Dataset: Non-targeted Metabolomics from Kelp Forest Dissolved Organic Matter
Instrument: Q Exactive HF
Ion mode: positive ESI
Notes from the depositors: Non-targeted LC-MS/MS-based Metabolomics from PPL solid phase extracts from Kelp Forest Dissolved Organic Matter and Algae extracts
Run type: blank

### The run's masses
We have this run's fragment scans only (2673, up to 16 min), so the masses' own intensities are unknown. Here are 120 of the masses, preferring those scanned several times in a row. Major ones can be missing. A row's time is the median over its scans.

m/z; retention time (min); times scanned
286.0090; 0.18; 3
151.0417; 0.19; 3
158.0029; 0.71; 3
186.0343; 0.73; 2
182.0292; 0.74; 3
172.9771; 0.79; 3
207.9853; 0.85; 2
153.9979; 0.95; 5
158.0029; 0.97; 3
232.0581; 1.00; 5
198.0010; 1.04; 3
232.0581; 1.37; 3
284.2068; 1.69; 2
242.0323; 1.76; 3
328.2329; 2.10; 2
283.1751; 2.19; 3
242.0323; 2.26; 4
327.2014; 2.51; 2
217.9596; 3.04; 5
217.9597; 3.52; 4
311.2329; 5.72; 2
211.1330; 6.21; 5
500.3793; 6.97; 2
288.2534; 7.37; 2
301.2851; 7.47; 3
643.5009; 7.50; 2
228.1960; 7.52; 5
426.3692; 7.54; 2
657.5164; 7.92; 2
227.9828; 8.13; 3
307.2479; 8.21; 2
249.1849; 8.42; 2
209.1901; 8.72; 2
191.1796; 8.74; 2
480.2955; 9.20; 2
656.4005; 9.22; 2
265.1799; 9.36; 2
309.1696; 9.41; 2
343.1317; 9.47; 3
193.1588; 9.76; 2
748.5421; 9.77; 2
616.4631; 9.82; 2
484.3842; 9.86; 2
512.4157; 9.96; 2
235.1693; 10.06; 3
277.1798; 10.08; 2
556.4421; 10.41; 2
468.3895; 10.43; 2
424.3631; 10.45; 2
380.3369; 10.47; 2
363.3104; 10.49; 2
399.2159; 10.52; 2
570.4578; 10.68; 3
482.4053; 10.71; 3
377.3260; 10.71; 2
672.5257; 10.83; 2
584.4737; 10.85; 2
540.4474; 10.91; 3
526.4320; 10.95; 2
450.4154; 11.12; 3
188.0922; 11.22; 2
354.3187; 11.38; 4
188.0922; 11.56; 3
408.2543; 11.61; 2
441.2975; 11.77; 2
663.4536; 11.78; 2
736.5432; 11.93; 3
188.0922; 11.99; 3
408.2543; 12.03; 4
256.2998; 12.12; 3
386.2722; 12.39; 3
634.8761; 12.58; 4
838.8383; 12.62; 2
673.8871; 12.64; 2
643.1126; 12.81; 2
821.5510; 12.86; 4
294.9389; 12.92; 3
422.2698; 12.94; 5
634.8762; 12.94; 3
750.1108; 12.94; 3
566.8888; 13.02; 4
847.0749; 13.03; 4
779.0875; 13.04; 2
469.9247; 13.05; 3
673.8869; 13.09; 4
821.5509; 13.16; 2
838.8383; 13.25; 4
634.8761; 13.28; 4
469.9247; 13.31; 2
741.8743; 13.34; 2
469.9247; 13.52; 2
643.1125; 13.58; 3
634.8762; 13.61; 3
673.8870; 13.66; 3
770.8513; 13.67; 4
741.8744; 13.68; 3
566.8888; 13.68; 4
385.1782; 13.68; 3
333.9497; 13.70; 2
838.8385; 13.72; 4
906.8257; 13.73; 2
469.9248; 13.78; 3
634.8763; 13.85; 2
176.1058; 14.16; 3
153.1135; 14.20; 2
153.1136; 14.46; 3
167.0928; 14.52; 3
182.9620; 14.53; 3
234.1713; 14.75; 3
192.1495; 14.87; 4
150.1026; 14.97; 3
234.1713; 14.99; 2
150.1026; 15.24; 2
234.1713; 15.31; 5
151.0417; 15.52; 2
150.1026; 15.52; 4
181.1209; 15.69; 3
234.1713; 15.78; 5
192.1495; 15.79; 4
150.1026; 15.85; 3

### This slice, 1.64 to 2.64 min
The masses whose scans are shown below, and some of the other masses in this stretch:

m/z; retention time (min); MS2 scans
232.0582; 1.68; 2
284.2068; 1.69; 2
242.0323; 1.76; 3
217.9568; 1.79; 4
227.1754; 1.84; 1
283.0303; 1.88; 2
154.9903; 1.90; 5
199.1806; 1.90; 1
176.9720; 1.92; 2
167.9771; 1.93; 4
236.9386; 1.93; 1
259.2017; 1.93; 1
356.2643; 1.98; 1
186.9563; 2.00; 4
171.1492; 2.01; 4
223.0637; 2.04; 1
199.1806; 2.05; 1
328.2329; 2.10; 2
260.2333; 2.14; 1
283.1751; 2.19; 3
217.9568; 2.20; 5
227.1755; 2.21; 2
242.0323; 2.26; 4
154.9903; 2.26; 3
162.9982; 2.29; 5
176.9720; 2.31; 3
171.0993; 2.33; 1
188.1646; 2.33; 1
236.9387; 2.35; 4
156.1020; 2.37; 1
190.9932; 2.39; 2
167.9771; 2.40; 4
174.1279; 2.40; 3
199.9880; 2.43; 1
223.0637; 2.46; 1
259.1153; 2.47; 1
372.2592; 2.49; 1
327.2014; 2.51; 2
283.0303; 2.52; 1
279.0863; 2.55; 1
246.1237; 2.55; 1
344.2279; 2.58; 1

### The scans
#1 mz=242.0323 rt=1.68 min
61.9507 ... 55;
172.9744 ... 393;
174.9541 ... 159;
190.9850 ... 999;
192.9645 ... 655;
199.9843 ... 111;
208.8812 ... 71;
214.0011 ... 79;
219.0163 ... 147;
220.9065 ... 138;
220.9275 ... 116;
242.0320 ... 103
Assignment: Likely inorganic or metal-containing ion.

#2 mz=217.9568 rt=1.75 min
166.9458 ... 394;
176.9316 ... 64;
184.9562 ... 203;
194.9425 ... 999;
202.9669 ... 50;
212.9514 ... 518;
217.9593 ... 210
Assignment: Likely inorganic or metal-containing ion.

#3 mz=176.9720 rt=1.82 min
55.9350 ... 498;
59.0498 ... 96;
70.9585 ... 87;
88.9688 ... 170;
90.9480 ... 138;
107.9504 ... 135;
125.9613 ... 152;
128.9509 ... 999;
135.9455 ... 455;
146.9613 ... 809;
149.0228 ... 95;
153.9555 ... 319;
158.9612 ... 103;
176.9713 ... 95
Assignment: Likely inorganic or metal-containing ion.

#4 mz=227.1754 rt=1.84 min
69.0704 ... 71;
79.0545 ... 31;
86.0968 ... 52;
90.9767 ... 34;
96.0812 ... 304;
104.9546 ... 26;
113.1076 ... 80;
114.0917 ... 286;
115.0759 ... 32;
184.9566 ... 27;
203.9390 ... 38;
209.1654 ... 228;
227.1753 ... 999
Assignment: Composition C12H23N2O2+; not identified further.
Annotated peaks: 227.1753 = C12H23N2O2+ precursor; 209.1654 = C12H21N2O+ (loss of H2O); 115.0759 = C6H11O2+; 114.0917 = C6H12NO+; 113.1076 = C6H13N2+; 96.0812 = C6H10N+; 86.0968 = C5H12N+; 79.0545 = C6H7+; 69.0704 = C5H9+

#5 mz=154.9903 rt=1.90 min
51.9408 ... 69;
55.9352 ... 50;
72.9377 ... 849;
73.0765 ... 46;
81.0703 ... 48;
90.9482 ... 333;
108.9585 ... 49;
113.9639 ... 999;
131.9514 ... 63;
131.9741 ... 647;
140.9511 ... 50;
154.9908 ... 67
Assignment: Likely inorganic or metal-containing ion.

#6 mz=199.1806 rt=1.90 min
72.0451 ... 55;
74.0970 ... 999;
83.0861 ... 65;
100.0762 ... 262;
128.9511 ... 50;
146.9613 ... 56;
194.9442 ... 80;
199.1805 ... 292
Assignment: Likely formula C11H22N2O ([M+H]+, ion C11H23N2O+). Class: Organic carbonic acids and derivatives.
Annotated peaks: 199.1805 = C11H23N2O+ precursor; 100.0762 = C5H10NO+ (loss of C6H13N); 83.0861 = C6H11+; 74.0970 = C4H12N+; 72.0451 = C3H6NO+
Structure candidates for C11H22N2O [M+H]+, most likely first: 3-cyclohexyl-1,1-diethylurea, CCN(CC)C(=O)NC1CCCCC1 45%; none of these 55%

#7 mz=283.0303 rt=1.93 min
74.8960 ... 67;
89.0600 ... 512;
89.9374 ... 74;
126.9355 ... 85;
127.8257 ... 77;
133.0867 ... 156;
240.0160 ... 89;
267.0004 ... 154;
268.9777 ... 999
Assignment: No formula scored well. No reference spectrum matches.

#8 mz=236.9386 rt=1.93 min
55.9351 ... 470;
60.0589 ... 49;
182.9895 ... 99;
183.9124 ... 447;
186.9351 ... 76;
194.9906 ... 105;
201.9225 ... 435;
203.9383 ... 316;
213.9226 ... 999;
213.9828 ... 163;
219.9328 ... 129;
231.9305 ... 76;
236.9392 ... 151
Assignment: Likely inorganic or metal-containing ion.

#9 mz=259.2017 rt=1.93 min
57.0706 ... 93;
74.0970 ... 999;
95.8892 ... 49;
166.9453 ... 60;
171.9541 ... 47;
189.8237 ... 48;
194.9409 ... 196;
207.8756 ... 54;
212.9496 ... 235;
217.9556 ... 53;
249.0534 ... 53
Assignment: Best ion formula, uncertain: C13H27N2O3+.
Annotated peaks: 74.0970 = C4H12N+; 57.0706 = C4H9+

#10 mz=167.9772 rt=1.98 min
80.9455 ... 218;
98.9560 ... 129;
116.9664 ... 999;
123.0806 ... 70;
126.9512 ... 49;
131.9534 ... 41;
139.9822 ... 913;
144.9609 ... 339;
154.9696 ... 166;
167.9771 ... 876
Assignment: Likely inorganic or metal-containing ion.

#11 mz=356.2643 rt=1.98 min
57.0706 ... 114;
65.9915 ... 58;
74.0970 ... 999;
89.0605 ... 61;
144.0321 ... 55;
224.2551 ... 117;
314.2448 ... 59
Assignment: By mass alone: 89.0605 C4H9O2+, 74.0970 C4H12N+. No formula scored well. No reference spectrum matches.

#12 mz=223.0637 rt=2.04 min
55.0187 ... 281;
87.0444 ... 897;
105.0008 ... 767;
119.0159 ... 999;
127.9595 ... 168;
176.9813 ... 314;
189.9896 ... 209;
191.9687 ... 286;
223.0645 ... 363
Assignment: [M+H]+ of C8H14O5S; best candidate, uncertain: methyl 3-(3-methoxy-3-oxopropyl)sulfinylpropanoate, COC(=O)CCS(=O)CCC(=O)OC.
Annotated peaks: 223.0645 = C8H15O5S+ precursor; 119.0159 = C4H7O2S+; 105.0008 = C3H5O2S+; 87.0444 = C4H7O2+; 55.0187 = C3H3O+
Structure candidates for C8H14O5S [M+H]+, most likely first: methyl 3-(3-methoxy-3-oxopropyl)sulfinylpropanoate, COC(=O)CCS(=O)CCC(=O)OC 50%; none of these 50%

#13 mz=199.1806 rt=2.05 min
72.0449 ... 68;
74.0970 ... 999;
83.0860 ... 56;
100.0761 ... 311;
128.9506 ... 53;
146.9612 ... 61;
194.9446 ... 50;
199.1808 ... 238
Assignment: Likely formula C11H22N2O ([M+H]+, ion C11H23N2O+). Class: Organic carbonic acids and derivatives.
Annotated peaks: 199.1808 = C11H23N2O+ precursor; 100.0761 = C5H10NO+ (loss of C6H13N); 83.0860 = C6H11+; 74.0970 = C4H12N+; 72.0449 = C3H6NO+
Structure candidates for C11H22N2O [M+H]+, most likely first: 3-cyclohexyl-1,1-diethylurea, CCN(CC)C(=O)NC1CCCCC1 20%; none of these 80%

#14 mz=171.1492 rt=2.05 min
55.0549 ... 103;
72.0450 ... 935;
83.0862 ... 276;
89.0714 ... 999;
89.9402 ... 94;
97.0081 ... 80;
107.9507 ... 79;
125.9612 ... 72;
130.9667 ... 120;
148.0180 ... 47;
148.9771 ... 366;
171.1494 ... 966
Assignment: Likely formula C9H18N2O ([M+H]+, ion C9H19N2O+).
Annotated peaks: 171.1494 = C9H19N2O+ precursor; 89.0714 = C3H9N2O+ (loss of C6H10); 83.0862 = C6H11+ (loss of C3H8N2O); 72.0450 = C3H6NO+ (loss of C6H13N); 55.0549 = C4H7+
Structure candidates for C9H18N2O [M+H]+, most likely first: 3-Cyclohexyl-1,1-dimethylurea, CN(C)C(=O)NC1CCCCC1 39%; none of these 61%

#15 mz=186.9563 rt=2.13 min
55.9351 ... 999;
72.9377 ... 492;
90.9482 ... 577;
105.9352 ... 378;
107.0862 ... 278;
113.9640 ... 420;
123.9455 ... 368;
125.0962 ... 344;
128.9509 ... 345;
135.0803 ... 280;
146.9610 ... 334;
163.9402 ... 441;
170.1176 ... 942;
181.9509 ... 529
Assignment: Likely inorganic or metal-containing ion.

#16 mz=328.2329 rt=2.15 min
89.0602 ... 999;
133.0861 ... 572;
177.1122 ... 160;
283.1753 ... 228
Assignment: [M+NH4]+ of C14H30O7; best candidate, uncertain: CCOCCOCCOCCOCCOCCOCCO. Class: Organooxygen compounds.
Annotated peaks: 283.1753 = C12H27O7+ (loss of C2H7N); 177.1122 = C8H17O4+; 133.0861 = C6H13O3+; 89.0602 = C4H9O2+
Structure candidates for C14H30O7 [M+NH4]+, most likely first: CCOCCOCCOCCOCCOCCOCCO 62%; none of these 38%

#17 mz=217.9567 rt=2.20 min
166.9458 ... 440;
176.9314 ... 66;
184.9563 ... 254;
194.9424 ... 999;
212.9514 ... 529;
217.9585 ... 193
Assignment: Likely inorganic or metal-containing ion.

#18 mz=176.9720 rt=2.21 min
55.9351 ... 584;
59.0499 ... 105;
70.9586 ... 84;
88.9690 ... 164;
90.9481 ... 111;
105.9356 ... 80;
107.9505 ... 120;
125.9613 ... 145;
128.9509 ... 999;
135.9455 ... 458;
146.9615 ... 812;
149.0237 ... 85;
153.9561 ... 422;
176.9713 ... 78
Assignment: Likely inorganic or metal-containing ion.

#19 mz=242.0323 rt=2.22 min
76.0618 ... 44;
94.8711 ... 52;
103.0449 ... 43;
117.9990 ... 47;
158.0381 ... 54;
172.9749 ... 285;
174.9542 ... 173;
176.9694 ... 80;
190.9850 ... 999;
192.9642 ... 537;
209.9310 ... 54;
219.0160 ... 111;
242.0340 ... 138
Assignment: Likely inorganic or metal-containing ion.

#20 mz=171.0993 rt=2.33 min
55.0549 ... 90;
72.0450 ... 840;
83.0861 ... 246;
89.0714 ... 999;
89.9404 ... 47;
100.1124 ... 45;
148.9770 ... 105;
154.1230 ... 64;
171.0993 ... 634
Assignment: No formula scored well. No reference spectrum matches.

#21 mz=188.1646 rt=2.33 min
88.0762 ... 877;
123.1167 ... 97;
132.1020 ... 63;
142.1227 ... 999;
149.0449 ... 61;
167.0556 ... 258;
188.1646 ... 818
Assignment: Likely formula C10H21NO2 ([M+H]+, ion C10H22NO2+).
Annotated peaks: 188.1646 = C10H22NO2+ precursor; 142.1227 = C8H16NO+ (loss of C2H6O); 132.1020 = C6H14NO2+ (loss of C4H8); 123.1167 = C9H15+; 88.0762 = C4H10NO+

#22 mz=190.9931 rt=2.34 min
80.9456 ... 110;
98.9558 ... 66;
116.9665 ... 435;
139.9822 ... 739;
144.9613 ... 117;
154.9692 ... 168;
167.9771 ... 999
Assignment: Likely inorganic or metal-containing ion.

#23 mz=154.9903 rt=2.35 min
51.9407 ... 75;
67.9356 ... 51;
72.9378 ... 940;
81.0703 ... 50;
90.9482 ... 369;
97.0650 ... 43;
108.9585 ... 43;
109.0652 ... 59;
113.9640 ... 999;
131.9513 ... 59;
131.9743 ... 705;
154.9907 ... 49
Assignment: Likely inorganic or metal-containing ion.

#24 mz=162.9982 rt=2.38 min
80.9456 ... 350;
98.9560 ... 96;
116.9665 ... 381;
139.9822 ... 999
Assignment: Likely inorganic or metal-containing ion.

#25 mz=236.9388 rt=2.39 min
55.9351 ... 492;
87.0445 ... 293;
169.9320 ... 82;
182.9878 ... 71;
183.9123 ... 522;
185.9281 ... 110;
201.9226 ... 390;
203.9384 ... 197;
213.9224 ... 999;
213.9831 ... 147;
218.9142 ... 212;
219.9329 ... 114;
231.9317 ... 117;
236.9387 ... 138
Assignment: Likely inorganic or metal-containing ion.

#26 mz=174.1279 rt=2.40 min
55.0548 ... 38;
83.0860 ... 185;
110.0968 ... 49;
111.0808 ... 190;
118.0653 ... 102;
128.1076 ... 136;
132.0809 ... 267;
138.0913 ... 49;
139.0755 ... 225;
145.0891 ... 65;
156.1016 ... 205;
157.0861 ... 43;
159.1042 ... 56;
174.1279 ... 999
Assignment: Best ion formula, uncertain: C12H16N+.

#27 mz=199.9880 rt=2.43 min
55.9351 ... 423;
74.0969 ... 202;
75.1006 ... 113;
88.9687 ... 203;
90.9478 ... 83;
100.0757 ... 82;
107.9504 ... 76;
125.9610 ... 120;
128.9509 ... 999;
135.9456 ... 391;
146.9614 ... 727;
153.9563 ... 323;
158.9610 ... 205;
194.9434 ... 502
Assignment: Likely inorganic or metal-containing ion.

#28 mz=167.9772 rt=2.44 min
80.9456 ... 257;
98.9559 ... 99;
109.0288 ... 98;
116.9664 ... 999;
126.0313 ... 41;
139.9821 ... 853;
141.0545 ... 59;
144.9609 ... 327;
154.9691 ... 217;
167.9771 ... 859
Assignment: Likely inorganic or metal-containing ion.

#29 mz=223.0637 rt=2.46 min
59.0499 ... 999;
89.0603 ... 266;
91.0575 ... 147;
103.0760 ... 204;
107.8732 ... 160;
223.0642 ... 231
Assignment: By mass alone: 103.0760 C5H11O2+, 89.0603 C4H9O2+. Commonly read as 89.0603 (polyethylene glycol unit), though other structures fit. No formula scored well. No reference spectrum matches.

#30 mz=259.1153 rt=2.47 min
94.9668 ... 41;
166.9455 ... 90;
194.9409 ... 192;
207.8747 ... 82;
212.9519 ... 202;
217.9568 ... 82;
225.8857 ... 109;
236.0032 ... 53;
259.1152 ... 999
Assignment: Likely inorganic or metal-containing ion.

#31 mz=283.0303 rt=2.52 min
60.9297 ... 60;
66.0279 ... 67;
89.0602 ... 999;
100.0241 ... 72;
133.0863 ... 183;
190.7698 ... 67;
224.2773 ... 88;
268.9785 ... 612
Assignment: No formula scored well. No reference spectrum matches.

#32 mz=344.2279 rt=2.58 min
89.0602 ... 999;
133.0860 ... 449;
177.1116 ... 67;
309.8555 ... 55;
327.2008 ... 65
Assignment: [M+NH4]+ of C14H30O8: heptaethylene glycol, OCCOCCOCCOCCOCCOCCOCCO. Class: Organooxygen compounds.
Annotated peaks: 133.0860 = C6H13O3+; 89.0602 = C4H9O2+
Structure candidates for C14H30O8 [M+NH4]+, most likely first: heptaethylene glycol, OCCOCCOCCOCCOCCOCCOCCO 94%; none of these 6%

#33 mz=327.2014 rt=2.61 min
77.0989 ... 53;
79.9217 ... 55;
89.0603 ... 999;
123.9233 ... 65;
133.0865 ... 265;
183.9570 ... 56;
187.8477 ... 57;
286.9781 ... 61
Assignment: Appears at about the same time as scan 32, and the two masses fit one molecule, C14H30O8, as [M+NH4]+ there and [M+H]+ here. [M+H]+ of C14H30O8; best candidate, uncertain: heptaethylene glycol, OCCOCCOCCOCCOCCOCCOCCO. Class: Organooxygen compounds.
Annotated peaks: 133.0865 = C6H13O3+; 89.0603 = C4H9O2+
Structure candidates for C14H30O8 [M+H]+, most likely first: heptaethylene glycol, OCCOCCOCCOCCOCCOCCOCCO 66%; none of these 34%

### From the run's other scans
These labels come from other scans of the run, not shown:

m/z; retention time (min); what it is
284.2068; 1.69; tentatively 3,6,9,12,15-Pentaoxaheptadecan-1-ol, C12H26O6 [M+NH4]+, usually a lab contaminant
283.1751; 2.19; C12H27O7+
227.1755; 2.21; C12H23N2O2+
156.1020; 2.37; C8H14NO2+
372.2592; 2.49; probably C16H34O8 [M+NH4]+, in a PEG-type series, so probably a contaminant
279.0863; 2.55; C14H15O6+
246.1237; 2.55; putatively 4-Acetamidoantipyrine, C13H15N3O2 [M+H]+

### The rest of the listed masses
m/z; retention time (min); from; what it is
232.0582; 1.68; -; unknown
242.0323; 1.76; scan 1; probably an inorganic or metal-containing ion
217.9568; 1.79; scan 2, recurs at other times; probably an inorganic or metal-containing ion (perhaps background, or a peak's tail)
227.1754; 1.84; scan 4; C12H23N2O2+
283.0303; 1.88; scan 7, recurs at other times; unknown (perhaps background, or a peak's tail)
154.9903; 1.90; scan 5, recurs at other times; probably an inorganic or metal-containing ion (perhaps background, or a peak's tail)
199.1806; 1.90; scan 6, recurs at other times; probably C11H22N2O [M+H]+ (perhaps background, or a peak's tail)
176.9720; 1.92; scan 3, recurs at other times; probably an inorganic or metal-containing ion (perhaps background, or a peak's tail)
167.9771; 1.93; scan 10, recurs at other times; probably an inorganic or metal-containing ion (perhaps background, or a peak's tail)
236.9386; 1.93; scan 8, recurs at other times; probably an inorganic or metal-containing ion (perhaps background, or a peak's tail)
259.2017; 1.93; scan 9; tentatively C13H27N2O3+
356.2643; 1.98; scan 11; unknown
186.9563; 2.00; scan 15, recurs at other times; probably an inorganic or metal-containing ion (perhaps background, or a peak's tail)
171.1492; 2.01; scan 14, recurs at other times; probably C9H18N2O [M+H]+ (perhaps background, or a peak's tail)
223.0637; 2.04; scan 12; tentatively methyl 3-(3-methoxy-3-oxopropyl)sulfinylpropanoate, C8H14O5S [M+H]+
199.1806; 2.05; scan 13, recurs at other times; probably C11H22N2O [M+H]+ (perhaps background, or a peak's tail)
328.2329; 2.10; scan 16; tentatively CCOCCOCCOCCOCCOCCOCCO, C14H30O7 [M+NH4]+, usually a lab contaminant
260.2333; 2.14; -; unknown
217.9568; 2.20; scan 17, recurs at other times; probably an inorganic or metal-containing ion (perhaps background, or a peak's tail)
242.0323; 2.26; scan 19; probably an inorganic or metal-containing ion
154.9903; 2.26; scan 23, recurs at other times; probably an inorganic or metal-containing ion (perhaps background, or a peak's tail)
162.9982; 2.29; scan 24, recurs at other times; probably an inorganic or metal-containing ion (perhaps background, or a peak's tail)
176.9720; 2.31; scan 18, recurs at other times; probably an inorganic or metal-containing ion (perhaps background, or a peak's tail)
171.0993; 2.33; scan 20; unknown
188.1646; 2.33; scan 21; probably C10H21NO2 [M+H]+
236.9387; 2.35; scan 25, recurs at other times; probably an inorganic or metal-containing ion (perhaps background, or a peak's tail)
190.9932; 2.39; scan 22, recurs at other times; probably an inorganic or metal-containing ion (perhaps background, or a peak's tail)
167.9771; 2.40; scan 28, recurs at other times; probably an inorganic or metal-containing ion (perhaps background, or a peak's tail)
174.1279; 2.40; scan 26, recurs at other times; tentatively C12H16N+ (perhaps background, or a peak's tail)
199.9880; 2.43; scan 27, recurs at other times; probably an inorganic or metal-containing ion (perhaps background, or a peak's tail)
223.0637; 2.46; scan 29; unknown
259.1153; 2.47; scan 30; probably an inorganic or metal-containing ion
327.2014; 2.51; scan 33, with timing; probably [M+H]+ of the molecule that gives 344.2279 (heptaethylene glycol), usually a lab contaminant
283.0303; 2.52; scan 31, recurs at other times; unknown (perhaps background, or a peak's tail)
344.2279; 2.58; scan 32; heptaethylene glycol, C14H30O8 [M+NH4]+, usually a lab contaminant

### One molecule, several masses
- At 2.58 min, 2 masses probably come from one molecule, heptaethylene glycol (C14H30O8), usually a lab contaminant: 344.2279 [M+NH4]+ and 327.2014 [M+H]+.